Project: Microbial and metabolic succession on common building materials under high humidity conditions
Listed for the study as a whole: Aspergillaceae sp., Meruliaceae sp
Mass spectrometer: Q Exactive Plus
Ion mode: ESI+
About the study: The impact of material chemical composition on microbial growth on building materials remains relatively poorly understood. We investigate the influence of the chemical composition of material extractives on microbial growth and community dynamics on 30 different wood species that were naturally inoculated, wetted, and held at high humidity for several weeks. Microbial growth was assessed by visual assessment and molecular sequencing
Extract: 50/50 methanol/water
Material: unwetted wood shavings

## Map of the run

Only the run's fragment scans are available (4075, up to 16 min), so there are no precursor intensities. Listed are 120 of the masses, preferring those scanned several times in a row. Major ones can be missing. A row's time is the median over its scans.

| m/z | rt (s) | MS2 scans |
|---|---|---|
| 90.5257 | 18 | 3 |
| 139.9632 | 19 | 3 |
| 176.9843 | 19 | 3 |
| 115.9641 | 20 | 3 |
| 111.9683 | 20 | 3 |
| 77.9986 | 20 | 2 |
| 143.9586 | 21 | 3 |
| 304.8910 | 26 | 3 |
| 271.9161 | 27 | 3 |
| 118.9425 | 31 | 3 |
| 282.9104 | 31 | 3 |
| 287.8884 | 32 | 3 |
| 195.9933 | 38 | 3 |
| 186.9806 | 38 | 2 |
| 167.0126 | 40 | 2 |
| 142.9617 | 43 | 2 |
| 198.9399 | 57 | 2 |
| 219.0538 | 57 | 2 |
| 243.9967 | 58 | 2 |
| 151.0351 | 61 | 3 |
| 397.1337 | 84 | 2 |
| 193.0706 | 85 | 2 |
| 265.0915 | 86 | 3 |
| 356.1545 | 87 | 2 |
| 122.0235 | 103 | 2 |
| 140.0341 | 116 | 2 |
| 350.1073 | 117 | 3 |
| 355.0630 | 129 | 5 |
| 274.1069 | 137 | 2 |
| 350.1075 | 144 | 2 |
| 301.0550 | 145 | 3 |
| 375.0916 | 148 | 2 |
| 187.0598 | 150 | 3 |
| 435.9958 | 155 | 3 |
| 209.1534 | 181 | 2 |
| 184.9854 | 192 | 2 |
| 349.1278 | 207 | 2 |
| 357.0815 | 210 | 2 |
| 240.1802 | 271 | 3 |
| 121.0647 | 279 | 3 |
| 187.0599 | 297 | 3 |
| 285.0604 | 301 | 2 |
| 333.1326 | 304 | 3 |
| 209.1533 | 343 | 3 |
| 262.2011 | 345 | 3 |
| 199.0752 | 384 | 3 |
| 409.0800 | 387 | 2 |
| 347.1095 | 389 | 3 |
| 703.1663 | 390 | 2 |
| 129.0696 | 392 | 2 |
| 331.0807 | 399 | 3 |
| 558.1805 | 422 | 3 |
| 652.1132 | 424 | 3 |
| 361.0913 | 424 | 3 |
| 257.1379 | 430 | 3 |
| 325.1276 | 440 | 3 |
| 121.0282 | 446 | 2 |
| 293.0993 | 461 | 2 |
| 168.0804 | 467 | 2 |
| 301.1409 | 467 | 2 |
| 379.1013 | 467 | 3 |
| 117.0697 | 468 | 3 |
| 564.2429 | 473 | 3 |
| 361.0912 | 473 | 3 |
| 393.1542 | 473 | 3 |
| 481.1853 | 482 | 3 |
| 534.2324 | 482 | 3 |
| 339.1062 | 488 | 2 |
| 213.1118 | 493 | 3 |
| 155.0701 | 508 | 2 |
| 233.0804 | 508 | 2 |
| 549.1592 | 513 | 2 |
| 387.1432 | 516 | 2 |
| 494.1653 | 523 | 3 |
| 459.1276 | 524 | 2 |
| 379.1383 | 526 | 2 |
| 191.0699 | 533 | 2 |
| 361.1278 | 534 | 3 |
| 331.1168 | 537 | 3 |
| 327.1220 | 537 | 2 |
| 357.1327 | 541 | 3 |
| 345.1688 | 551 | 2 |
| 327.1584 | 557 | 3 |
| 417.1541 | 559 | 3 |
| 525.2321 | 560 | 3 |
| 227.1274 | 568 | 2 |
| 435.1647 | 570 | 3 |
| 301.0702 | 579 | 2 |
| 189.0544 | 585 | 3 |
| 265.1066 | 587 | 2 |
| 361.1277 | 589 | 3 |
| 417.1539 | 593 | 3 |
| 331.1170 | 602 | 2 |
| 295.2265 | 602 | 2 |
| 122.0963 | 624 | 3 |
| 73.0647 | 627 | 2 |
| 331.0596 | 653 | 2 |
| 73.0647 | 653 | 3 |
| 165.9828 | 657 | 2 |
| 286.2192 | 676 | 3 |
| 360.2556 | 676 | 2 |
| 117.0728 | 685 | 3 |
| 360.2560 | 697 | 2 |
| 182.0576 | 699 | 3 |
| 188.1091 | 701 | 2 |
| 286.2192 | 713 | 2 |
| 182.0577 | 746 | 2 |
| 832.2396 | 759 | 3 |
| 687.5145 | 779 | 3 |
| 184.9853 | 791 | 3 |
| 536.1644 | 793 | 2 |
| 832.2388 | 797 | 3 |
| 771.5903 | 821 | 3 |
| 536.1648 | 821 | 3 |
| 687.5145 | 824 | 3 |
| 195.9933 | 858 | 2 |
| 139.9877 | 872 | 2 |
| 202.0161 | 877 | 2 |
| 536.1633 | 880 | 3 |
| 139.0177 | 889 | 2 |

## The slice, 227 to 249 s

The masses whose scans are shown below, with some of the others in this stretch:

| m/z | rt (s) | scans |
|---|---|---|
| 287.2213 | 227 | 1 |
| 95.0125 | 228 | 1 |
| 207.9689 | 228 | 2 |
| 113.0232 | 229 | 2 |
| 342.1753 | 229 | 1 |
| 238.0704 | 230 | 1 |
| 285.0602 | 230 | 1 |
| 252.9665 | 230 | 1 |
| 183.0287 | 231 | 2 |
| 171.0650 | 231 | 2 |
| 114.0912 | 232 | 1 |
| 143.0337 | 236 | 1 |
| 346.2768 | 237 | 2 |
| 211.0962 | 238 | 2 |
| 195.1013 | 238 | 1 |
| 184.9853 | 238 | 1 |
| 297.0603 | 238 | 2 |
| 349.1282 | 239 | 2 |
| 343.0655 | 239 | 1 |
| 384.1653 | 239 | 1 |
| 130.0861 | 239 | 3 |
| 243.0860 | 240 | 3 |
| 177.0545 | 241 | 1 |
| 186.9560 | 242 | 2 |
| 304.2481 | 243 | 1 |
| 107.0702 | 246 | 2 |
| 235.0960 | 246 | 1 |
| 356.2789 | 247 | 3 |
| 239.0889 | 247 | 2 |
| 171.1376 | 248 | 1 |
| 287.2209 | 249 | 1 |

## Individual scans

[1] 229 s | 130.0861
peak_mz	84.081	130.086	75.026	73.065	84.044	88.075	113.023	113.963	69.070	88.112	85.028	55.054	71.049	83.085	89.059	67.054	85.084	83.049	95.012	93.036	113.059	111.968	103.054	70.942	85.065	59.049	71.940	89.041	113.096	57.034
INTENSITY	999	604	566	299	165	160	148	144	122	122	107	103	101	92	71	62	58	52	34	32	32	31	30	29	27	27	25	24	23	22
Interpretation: Assigned ions: 84.081 C5H10N+, 84.044 C4H6NO+, 73.065 C4H9O+. Likely formula C6H11NO2 ([M+H]+, ion C6H12NO2+). (p = 0.97)

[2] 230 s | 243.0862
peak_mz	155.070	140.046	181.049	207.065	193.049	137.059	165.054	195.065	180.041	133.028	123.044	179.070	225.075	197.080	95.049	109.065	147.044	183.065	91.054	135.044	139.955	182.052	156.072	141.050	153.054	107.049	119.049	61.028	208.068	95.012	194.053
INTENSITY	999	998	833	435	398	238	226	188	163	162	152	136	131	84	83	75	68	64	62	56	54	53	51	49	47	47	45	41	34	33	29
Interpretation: Likely formula C11H14O6 ([M+H]+, ion C11H15O6+). (p = 0.99). Likely class: Organooxygen compounds.
Candidates for C11H14O6 [M+H]+, with the chance of each:
2,3-dihydroxy-1-(4-hydroxy-3,5-dimethoxyphenyl)propan-1-one, COc1cc(C(=O)C(O)CO)cc(OC)c1O (48%)
methyl 2-hydroxy-2-(4-hydroxy-3,5-dimethoxyphenyl)acetate, COC(=O)C(O)c1cc(OC)c(O)c(OC)c1 (4%)
not listed (48%)

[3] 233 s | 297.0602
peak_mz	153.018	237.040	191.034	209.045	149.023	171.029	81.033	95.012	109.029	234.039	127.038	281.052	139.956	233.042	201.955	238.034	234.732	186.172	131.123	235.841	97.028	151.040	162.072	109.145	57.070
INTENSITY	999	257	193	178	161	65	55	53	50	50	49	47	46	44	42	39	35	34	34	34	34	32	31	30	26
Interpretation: Peaks explained: 237.040 C11H9O6+, 153.018 C7H5O4+. Likely formula C13H12O8 ([M+H]+, ion C13H13O8+). (p = 0.77)

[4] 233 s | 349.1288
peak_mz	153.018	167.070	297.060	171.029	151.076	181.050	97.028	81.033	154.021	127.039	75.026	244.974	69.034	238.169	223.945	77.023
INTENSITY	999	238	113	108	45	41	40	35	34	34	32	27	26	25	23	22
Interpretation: Fragment formulas: 167.070 C9H11O3+, 153.018 C7H5O4+. Likely formula C18H20O7 ([M+H]+, ion C18H21O7+). (p = 0.71)

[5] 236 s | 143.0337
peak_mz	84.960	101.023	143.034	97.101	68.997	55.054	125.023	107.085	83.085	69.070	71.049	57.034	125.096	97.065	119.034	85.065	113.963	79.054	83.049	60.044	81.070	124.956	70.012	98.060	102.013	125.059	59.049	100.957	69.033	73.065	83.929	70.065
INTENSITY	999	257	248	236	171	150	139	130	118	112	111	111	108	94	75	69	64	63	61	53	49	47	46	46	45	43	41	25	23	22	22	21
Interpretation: Likely formula C6H6O4 ([M+H]+, ion C6H7O4+). Some main peaks are unassigned, so the spectrum may be mixed.

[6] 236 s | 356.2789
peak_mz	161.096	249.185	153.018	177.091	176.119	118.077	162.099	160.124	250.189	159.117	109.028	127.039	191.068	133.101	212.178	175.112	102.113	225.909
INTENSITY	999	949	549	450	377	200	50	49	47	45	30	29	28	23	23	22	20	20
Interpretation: Fragment formulas: 177.091 C11H13O2+, 161.096 C11H13O+, 159.117 C12H15+. Tentatively 1,4-bis(2-tert-butylperoxypropan-2-yl)benzene, CC(C)(C)OOC(C)(C)c1ccc(C(C)(C)OOC(C)(C)C)cc1 (C20H34O4, [M+NH4]+). (p = 0.55).
Candidates for C20H34O4 [M+NH4]+, with the chance of each:
1,4-bis(2-tert-butylperoxypropan-2-yl)benzene, CC(C)(C)OOC(C)(C)c1ccc(C(C)(C)OOC(C)(C)C)cc1 (55%)
not listed (45%)

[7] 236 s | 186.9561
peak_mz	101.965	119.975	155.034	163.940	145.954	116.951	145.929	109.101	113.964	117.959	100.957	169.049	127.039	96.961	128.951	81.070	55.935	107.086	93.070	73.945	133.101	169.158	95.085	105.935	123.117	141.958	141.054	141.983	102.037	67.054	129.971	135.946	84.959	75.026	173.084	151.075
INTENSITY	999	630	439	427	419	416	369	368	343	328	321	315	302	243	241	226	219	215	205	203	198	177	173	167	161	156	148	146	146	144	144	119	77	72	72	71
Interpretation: Reads as inorganic or metal-containing ion. (p = 0.80)

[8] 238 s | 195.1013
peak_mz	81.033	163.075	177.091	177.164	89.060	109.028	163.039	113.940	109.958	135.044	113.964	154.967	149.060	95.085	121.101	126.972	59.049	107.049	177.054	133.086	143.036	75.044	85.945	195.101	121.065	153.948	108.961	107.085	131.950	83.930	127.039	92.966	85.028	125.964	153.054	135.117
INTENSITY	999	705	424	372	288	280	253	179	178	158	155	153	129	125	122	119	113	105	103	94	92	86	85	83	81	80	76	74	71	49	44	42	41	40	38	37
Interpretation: Likely formula C11H14O3 ([M+H]+, ion C11H15O3+). (p = 0.89)

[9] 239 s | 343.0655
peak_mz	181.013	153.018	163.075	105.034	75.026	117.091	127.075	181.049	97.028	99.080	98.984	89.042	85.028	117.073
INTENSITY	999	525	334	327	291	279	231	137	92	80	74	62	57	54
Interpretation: The ion is best explained as C14H15O10+.

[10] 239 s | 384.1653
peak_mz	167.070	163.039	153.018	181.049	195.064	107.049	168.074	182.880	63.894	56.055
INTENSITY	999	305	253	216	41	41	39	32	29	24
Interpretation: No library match. Ranked ion formulas (unconfirmed): C18H26NO8+, score 0.84. If right, neutral C18H22O8, [M+NH4]+. Assuming C18H26NO8+: peaks explained: 195.064 C10H11O4+, 181.049 C9H9O4+, 167.070 C9H11O3+, 163.039 C9H7O3+, 153.018 C7H5O4+, 107.049 C7H7O+.

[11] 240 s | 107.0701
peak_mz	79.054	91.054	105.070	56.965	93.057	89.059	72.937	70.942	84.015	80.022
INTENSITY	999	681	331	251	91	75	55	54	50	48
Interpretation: Ion formula C4H11O3+; adduct and structure open. Some main peaks are unassigned, so the spectrum may be mixed.

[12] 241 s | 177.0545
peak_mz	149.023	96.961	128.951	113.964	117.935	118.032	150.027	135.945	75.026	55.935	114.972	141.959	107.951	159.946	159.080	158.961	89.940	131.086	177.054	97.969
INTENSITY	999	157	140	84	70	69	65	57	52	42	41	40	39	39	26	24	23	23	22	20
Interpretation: Likely Monoethyl phthalate, CCOC(=O)c1ccccc1C(=O)O or a close isomer (C10H10O4, [M+H-H2O]+). (p = 0.78).
Candidates for C10H10O4 [M+H-H2O]+, with the chance of each:
Monoethyl phthalate, CCOC(=O)c1ccccc1C(=O)O (26%)
not listed (74%)

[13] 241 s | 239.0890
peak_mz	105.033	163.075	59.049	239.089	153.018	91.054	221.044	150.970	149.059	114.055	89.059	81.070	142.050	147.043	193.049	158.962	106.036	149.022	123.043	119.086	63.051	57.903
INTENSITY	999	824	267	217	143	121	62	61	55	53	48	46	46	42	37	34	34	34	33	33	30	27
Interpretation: Tentatively Lactone G (AA-DEG), O=C1CCCCC(=O)OCCOCCO1 (C10H16O5, [M+Na]+). Another ion of the same compound would help confirm this. (p = 0.58)

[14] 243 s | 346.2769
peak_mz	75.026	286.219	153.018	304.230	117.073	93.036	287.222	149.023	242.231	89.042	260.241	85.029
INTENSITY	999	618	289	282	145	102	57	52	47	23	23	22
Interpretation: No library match. Ranked ion formulas (unconfirmed): C19H40NO2S+, score 0.22. Mass differences fit C3H6 to 304.230.

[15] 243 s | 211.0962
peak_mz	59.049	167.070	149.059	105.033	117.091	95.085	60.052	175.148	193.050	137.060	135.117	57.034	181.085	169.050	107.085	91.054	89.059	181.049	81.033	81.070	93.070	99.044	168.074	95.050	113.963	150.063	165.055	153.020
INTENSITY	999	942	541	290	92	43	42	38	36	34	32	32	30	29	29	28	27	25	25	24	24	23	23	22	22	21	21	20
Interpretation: Likely formula C11H14O4 ([M+H]+, ion C11H15O4+). (p = 0.81)

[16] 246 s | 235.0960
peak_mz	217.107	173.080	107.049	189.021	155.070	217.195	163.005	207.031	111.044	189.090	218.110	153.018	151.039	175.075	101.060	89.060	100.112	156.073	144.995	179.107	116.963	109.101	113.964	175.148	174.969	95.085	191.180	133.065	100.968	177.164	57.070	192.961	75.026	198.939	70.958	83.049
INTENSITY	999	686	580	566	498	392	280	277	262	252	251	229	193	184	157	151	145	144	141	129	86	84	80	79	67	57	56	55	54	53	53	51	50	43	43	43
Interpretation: Likely formula C13H14O4 ([M+H]+, ion C13H15O4+).

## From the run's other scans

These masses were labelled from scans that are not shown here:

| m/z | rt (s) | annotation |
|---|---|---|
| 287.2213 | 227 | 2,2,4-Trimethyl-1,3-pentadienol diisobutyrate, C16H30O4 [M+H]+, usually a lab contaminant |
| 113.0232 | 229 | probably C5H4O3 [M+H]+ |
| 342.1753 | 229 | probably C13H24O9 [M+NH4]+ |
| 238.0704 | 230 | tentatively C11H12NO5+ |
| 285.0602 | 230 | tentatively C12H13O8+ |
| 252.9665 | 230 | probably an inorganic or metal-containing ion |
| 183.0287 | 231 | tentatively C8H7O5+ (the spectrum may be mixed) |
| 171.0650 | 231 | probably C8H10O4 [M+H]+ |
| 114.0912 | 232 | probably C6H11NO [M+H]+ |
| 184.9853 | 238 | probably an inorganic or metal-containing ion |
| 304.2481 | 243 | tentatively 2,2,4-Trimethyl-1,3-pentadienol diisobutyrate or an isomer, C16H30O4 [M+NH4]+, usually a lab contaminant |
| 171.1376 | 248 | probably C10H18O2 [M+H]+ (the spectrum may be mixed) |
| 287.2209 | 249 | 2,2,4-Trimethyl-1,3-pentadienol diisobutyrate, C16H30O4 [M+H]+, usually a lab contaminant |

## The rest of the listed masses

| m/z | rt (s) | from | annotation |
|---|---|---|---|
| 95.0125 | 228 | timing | probably [M+H-H2O]+ of the molecule that gives 113.0232 (C5H4O3) |
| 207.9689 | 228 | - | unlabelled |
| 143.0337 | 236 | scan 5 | probably C6H6O4 [M+H]+ (the spectrum may be mixed) |
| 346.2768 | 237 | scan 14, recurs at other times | unlabelled (perhaps background, or a peak's tail) |
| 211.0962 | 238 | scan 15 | probably C11H14O4 [M+H]+ |
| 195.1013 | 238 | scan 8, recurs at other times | probably C11H14O3 [M+H]+ (perhaps background, or a peak's tail) |
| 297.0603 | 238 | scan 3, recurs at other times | probably C13H12O8 [M+H]+ (perhaps background, or a peak's tail) |
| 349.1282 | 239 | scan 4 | probably C18H20O7 [M+H]+ |
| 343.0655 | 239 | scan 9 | C14H15O10+ |
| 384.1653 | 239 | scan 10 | unlabelled |
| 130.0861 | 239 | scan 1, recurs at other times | probably C6H11NO2 [M+H]+ (perhaps background, or a peak's tail) |
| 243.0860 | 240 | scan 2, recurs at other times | probably C11H14O6 [M+H]+ (perhaps background, or a peak's tail) |
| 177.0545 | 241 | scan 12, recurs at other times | likely Monoethyl phthalate or an isomer, C10H10O4 [M+H-H2O]+, usually a lab contaminant (perhaps background, or a peak's tail) |
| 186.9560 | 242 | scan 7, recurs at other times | probably an inorganic or metal-containing ion (perhaps background, or a peak's tail) |
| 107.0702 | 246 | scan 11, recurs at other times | probably C4H11O3+ (the spectrum may be mixed) (perhaps background, or a peak's tail) |
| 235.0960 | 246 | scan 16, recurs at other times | probably C13H14O4 [M+H]+ (perhaps background, or a peak's tail) |
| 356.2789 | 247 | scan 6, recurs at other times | tentatively 1,4-bis(2-tert-butylperoxypropan-2-yl)benzene, C20H34O4 [M+NH4]+, usually a lab contaminant (perhaps background, or a peak's tail) |
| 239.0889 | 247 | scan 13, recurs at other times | tentatively Lactone G (AA-DEG), C10H16O5 [M+Na]+, usually a lab contaminant (perhaps background, or a peak's tail) |

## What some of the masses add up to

- At 229 s, 2 masses probably come from one molecule, C5H4O3: 113.0232 [M+H]+ and 95.0125 [M+H-H2O]+.